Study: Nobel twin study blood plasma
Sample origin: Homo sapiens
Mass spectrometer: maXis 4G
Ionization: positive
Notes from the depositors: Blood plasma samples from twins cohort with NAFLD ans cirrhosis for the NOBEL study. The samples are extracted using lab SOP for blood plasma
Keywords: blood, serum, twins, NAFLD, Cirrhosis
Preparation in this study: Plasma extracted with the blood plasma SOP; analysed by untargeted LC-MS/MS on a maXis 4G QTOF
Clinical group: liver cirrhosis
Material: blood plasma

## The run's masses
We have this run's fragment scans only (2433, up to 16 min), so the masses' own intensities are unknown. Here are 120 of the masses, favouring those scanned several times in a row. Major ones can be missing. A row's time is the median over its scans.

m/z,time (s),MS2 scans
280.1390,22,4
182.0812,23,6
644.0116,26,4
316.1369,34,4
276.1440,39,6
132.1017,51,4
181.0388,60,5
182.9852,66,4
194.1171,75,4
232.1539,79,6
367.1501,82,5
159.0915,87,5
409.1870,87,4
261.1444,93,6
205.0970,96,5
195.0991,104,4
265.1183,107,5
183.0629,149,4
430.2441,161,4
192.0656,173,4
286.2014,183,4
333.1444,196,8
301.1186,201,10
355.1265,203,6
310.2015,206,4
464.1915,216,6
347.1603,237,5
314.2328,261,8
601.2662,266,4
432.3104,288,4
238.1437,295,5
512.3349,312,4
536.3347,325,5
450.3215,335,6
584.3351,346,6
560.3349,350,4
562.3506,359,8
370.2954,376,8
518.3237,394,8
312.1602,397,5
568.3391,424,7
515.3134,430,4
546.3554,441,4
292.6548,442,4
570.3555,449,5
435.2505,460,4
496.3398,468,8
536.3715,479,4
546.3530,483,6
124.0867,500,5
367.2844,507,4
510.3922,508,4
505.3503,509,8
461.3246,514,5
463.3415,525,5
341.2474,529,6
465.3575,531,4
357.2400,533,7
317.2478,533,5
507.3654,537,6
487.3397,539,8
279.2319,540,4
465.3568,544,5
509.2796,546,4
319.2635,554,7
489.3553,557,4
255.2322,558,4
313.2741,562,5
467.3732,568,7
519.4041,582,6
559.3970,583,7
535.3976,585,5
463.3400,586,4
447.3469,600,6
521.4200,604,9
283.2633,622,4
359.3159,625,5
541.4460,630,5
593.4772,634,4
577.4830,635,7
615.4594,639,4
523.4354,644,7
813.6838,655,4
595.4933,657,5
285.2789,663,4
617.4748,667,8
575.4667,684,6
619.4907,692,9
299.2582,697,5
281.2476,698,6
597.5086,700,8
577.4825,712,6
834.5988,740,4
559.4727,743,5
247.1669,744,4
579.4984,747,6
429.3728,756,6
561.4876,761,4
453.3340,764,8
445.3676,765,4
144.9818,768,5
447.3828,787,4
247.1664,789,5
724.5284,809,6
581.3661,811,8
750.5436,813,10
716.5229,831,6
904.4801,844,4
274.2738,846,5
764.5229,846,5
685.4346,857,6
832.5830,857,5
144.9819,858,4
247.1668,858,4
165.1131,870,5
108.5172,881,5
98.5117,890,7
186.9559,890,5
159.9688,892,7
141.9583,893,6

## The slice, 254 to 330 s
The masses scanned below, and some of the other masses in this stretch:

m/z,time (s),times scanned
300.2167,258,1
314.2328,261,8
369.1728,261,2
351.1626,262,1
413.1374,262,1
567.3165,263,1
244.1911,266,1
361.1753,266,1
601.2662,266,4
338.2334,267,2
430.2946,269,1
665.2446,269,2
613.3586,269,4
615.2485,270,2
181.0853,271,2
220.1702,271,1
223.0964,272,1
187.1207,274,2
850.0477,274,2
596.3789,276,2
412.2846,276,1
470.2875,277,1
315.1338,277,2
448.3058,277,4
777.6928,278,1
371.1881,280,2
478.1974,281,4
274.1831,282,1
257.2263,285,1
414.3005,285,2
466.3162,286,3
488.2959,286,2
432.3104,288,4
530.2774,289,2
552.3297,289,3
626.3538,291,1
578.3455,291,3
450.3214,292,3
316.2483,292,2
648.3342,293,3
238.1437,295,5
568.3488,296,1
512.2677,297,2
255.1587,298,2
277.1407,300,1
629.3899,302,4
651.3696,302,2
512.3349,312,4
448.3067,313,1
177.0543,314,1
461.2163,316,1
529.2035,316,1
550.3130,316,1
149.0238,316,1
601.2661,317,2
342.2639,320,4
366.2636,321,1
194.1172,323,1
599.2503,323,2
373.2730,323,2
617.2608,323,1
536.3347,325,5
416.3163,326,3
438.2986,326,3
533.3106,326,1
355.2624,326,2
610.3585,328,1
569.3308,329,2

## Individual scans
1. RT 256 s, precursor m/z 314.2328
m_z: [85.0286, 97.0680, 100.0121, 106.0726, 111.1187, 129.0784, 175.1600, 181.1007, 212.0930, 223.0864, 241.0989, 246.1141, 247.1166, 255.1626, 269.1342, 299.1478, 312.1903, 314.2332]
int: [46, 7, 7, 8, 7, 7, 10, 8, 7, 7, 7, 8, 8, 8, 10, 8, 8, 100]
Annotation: Tentative composition C17H32NO4+.

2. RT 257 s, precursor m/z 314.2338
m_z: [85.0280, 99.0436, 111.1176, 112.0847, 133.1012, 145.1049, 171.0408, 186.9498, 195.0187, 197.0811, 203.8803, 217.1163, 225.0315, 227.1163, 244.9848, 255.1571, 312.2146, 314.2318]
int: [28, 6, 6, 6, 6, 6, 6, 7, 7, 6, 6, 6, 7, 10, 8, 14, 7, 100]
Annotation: The ion is C17H32NO4+. A better scan would help confirm this.

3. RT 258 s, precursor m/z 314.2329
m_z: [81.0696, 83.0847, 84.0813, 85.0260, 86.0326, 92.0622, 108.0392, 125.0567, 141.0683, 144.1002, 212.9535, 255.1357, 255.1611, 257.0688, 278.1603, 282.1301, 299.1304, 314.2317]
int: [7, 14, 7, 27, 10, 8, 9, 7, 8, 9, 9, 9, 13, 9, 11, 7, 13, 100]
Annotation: The ion is C17H32NO4+. A better scan would help confirm this.

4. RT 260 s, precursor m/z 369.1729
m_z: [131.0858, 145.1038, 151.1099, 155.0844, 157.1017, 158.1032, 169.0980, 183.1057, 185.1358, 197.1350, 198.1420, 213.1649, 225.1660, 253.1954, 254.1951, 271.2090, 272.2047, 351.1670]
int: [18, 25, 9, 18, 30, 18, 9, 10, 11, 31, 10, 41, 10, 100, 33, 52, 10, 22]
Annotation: The ion is C19H29O5S+. A better scan would help confirm this.

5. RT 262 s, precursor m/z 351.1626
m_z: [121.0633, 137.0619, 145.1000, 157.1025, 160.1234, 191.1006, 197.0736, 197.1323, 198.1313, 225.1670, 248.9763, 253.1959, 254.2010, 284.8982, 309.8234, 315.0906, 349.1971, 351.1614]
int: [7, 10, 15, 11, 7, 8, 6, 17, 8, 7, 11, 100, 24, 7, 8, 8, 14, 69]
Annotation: Tentative composition C19H27O4S+.

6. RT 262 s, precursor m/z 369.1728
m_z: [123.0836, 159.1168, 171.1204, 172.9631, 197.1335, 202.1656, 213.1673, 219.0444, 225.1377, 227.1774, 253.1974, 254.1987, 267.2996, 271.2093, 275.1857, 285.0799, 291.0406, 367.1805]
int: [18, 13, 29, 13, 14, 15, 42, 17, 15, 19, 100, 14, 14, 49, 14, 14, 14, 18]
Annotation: Likely formula C19H28O5S ([M+H]+, ion C19H29O5S+). Much of the strong signal is not assigned to this ion.

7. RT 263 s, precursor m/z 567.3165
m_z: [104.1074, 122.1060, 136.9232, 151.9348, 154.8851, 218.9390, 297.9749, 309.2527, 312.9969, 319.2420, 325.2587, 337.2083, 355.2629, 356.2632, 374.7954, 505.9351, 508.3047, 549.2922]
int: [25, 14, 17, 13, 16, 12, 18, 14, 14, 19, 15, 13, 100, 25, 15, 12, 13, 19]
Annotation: The ion is C30H47O10+. A better scan would help confirm this. Much of the strong signal is not assigned to this ion.

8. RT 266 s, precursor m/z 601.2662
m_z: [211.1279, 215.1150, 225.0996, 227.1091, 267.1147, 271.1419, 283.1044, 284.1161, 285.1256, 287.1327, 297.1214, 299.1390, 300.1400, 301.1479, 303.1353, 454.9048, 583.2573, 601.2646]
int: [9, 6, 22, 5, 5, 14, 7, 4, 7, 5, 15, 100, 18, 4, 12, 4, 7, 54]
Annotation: Likely formula C33H36N4O7 ([M+H]+, ion C33H37N4O7+). A better scan would help confirm this.

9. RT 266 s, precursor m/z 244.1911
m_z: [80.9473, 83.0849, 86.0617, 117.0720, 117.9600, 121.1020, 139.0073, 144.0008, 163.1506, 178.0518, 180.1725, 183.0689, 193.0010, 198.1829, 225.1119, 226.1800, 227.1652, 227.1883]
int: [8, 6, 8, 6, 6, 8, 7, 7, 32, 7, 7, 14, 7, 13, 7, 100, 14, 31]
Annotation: Tentatively N-Undecanoylglycine, CCCCCCCCCCC(=O)NCC(=O)O or a related isomer (C13H25NO3, [M+H]+).

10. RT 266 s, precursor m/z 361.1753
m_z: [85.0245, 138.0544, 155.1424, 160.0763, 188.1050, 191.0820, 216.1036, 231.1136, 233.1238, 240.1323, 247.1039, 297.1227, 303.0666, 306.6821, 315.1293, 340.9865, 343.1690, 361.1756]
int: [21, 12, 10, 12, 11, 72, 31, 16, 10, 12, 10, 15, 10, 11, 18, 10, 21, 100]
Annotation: Tentative composition C19H25N2O5+.

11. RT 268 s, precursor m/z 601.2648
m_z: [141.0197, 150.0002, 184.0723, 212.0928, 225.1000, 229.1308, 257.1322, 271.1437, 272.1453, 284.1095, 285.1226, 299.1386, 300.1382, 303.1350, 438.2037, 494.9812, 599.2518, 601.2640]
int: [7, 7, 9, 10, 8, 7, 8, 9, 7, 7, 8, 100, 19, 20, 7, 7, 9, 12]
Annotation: Tentative composition C33H37N4O7+. Likely class: Tetrapyrroles and derivatives.

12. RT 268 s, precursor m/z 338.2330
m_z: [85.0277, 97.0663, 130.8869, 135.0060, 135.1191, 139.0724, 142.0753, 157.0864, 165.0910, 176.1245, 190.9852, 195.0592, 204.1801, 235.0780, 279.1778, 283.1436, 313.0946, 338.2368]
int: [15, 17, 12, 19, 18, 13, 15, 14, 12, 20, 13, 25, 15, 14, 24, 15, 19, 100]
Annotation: Fragments with one fitting formula: 165.0910 C10H13O2+, 85.0277 C4H5O2+.

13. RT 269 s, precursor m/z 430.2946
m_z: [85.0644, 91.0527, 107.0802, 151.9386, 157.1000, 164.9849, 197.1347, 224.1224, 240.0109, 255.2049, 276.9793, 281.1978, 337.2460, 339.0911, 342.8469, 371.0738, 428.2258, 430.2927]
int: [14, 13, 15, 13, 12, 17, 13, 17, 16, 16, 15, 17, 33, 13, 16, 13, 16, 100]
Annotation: Tentative composition C26H40NO4+. Much of the strong signal is not assigned to this ion.

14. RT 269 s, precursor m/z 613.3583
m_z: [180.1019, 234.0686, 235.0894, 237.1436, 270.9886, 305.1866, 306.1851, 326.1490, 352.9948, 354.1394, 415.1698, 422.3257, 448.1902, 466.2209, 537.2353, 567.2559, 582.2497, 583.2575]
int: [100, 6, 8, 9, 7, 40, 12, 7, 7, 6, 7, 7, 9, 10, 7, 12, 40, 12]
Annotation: Tentative composition C33H49N4O7+. Likely class: Tetrapyrroles and derivatives.

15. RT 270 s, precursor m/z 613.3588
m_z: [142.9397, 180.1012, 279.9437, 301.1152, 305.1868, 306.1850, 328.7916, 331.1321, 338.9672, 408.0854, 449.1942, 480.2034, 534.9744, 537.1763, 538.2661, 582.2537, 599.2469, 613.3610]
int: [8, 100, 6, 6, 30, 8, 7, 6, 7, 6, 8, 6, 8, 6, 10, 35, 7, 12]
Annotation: Tentative composition C33H49N4O7+.

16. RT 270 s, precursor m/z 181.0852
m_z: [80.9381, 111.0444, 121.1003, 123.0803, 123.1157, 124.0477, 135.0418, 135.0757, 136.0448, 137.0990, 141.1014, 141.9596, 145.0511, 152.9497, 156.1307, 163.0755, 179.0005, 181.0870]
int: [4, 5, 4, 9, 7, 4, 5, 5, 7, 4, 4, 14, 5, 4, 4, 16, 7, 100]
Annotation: Tentative composition C10H13O3+.

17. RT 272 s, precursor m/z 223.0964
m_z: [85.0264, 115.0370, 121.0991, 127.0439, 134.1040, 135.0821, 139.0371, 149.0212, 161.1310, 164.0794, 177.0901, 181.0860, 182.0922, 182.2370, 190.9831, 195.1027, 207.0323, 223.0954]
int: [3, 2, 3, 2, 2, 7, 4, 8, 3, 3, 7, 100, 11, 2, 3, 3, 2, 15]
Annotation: The ion is C12H15O4+. A better scan would help confirm this.

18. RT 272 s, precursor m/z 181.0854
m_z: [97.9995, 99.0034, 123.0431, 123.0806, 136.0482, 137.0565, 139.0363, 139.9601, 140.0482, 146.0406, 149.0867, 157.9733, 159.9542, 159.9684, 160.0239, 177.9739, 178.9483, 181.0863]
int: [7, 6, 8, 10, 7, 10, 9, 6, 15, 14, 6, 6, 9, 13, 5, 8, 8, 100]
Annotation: The ion is C10H13O3+. A better scan would help confirm this.

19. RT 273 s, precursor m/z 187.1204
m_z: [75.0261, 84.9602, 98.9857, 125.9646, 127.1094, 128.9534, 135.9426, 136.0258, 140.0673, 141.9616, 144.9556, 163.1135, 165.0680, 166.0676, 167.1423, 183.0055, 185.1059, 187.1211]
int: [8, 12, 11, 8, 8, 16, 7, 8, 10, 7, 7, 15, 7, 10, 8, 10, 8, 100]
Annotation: The ion is C10H16N2Na+. Another ion of the same compound would help confirm this.

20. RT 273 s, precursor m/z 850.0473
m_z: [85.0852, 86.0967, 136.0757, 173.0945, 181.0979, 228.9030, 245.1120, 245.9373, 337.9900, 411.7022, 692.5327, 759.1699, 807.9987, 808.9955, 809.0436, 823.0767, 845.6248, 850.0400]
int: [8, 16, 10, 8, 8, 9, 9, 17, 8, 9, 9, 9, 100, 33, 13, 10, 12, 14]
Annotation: Losses from the precursor: C3H6 to 807.9987. Fragments with one fitting formula: 136.0757 C8H10NO+, 86.0967 C5H12N+. Commonly read as 86.0967 (leucine or isoleucine immonium), though other structures fit.

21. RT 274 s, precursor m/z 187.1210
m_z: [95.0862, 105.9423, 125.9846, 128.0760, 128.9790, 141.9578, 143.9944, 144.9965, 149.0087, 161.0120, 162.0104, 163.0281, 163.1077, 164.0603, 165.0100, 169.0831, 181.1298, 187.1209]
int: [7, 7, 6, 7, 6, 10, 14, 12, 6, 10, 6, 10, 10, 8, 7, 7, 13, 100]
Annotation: Tentative composition C10H16N2Na+. Another ion of the same compound would help confirm this.

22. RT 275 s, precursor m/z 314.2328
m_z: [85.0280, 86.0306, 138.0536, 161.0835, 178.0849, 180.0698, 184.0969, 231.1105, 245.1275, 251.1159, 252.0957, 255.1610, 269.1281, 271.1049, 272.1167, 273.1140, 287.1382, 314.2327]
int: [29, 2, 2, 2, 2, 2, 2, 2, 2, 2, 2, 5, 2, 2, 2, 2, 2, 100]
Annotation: Tentative composition C17H32NO4+.

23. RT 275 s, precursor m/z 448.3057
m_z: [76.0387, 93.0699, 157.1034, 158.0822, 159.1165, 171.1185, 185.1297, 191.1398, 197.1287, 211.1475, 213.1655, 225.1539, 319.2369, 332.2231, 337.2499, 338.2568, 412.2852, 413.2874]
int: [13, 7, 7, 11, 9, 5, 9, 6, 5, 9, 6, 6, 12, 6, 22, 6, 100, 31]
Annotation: Likely formula C26H41NO5 ([M+H]+, ion C26H42NO5+).

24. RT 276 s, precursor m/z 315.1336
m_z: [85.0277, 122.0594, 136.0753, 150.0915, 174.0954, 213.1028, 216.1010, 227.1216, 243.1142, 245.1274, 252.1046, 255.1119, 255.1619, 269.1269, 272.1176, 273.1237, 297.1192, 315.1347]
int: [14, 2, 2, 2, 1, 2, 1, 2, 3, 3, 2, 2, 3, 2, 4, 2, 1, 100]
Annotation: Likely formula C17H18N2O4 ([M+H]+, ion C17H19N2O4+).

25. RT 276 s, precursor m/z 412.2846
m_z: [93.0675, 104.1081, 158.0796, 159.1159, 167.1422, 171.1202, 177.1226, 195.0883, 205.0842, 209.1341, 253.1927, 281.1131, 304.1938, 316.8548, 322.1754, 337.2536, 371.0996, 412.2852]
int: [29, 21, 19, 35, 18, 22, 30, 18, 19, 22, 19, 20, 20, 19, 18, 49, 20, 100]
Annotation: Tentative composition C26H38NO3+. Possibly formed in the source. Much of the strong signal is not assigned to this ion.

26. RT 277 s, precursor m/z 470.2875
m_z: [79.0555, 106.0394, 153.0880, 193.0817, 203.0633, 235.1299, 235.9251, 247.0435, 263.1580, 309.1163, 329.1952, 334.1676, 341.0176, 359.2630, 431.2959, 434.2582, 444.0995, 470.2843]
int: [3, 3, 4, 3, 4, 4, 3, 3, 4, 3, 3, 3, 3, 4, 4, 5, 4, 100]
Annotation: Comes out with scan 23, and the two masses fit one molecule, C26H41NO5, as [M+H]+ there and [M+Na]+ here. The ion is then C26H41NNaO5+.

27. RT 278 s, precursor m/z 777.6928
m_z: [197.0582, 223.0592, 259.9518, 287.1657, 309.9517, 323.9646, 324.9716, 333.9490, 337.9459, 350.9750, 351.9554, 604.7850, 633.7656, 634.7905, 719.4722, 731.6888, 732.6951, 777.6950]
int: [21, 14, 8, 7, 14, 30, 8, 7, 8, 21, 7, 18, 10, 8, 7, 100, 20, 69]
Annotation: Tentative composition C49H93O6+. A better scan would help confirm this.

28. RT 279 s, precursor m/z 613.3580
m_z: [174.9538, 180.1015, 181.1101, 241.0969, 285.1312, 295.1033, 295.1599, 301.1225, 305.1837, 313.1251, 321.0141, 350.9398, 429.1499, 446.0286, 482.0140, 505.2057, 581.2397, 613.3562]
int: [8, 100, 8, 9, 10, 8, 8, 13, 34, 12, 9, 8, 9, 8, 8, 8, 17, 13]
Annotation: Tentative composition C33H49N4O7+. A better scan would help confirm this.

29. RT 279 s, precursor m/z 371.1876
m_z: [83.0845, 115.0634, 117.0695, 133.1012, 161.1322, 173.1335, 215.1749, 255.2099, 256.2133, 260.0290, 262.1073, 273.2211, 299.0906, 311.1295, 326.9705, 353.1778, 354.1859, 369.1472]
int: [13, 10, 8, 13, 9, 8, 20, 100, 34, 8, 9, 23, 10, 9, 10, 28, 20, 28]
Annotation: Tentative composition C19H31O5S+. Much of the strong signal is not assigned to this ion.

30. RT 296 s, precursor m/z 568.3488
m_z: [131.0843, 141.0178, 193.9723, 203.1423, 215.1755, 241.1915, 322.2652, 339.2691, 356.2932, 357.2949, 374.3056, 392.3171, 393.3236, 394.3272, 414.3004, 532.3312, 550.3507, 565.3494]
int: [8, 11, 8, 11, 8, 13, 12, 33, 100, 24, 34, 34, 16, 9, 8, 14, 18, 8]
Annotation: The ion is C30H50NO9+.
Ranked candidates for C30H49NO9 [M+H]+:
- CC(CCC(N)=O)C1CCC2C3CCC4CC(OC5OC(C(=O)O)C(O)C(O)C5O)CCC4(C)C3CC(O)C12C (in silico) (0.11)
- other (0.89)

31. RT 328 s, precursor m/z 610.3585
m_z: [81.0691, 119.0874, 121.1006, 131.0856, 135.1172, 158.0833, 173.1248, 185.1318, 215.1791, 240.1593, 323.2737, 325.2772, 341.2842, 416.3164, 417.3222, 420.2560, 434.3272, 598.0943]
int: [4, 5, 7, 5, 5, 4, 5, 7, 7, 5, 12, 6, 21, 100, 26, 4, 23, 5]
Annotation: Likely formula C32H51NO10 ([M+H]+, ion C32H52NO10+).
Ranked candidates for C32H51NO10 [M+H]+:
- CC(CCC(=O)NCC(=O)O)C1CCC2C3CCC4CC(OC5OC(C(=O)O)C(O)C(O)C5O)CCC4(C)C3CCC12C (0.44)
- CC(CCC(=O)NCC(=O)O)C1CCC2C3CCC4CC(OC(=O)C(O)C(O)C(O)C(O)C=O)CCC4(C)C3CCC12C (in silico) (0.04)
- other (0.52)

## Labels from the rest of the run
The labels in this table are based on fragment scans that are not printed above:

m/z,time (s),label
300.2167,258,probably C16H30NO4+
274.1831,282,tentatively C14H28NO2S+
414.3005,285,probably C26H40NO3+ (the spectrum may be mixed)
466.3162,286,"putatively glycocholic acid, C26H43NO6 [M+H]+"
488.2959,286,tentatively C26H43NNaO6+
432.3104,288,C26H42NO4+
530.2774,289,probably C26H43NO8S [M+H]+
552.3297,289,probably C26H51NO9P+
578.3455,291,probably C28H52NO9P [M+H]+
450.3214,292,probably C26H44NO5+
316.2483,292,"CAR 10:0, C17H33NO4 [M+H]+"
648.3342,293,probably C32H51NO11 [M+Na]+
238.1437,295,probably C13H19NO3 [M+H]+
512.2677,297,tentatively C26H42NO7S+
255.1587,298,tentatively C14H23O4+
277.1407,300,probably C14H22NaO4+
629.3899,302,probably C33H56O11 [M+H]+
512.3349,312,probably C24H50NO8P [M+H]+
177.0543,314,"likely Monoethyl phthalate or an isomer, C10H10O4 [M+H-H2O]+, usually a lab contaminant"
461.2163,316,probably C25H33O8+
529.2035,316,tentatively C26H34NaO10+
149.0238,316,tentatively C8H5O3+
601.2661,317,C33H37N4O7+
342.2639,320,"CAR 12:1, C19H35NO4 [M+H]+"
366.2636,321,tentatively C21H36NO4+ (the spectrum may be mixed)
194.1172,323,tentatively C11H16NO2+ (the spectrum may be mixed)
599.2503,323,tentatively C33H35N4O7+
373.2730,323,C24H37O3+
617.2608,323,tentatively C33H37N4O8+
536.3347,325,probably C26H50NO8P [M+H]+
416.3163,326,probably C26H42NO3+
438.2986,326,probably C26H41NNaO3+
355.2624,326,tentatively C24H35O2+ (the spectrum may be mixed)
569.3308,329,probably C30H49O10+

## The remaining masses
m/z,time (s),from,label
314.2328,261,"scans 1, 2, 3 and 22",tentatively C17H32NO4+
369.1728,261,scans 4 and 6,probably C19H28O5S [M+H]+ (the spectrum may be mixed)
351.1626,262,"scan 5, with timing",probably [M+H-H2O]+ of the molecule that gives 369.1728 (C19H28O5S)
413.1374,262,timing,probably [M+2Na-H]+ of the molecule that gives 369.1728 (C19H28O5S)
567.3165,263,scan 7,probably C30H47O10+ (the spectrum may be mixed)
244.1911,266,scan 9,"tentatively N-Undecanoylglycine or an isomer, C13H25NO3 [M+H]+"
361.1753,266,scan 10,tentatively C19H25N2O5+
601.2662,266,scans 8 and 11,probably C33H36N4O7 [M+H]+
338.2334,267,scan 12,unknown
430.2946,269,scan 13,tentatively C26H40NO4+ (the spectrum may be mixed)
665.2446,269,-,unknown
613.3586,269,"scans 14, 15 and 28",tentatively C33H49N4O7+
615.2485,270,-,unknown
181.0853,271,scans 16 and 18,tentatively C10H13O3+
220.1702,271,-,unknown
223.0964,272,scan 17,probably C12H15O4+
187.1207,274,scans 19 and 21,probably C10H16N2Na+
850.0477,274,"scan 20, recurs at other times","unknown (perhaps background, or a peak's tail)"
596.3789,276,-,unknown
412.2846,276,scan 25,tentatively C26H38NO3+ (the spectrum may be mixed)
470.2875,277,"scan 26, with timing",probably [M+Na]+ of the molecule that gives 448.3058 (C26H41NO5)
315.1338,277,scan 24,probably C17H18N2O4 [M+H]+
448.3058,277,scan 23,probably C26H41NO5 [M+H]+
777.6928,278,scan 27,tentatively C49H93O6+
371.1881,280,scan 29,tentatively C19H31O5S+ (the spectrum may be mixed)
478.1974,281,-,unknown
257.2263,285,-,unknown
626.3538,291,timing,probably [M+H]+ of the molecule that gives 648.3342 (C32H51NO11)
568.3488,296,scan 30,C30H50NO9+
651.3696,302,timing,probably [M+Na]+ of the molecule that gives 629.3899 (C33H56O11)
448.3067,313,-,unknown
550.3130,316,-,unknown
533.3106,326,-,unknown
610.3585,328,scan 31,probably C32H51NO10 [M+H]+

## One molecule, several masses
- At 261 s, 3 masses probably come from one molecule, C19H28O5S: 369.1728 [M+H]+, 351.1626 [M+H-H2O]+ and 413.1374 [M+2Na-H]+.
- At 277 s, 2 masses probably come from one molecule, C26H41NO5: 448.3058 [M+H]+ and 470.2875 [M+Na]+.
- At 293 s, 2 masses probably come from one molecule, C32H51NO11: 648.3342 [M+Na]+ and 626.3538 [M+H]+.
- At 302 s, 2 masses probably come from one molecule, C33H56O11: 629.3899 [M+H]+ and 651.3696 [M+Na]+.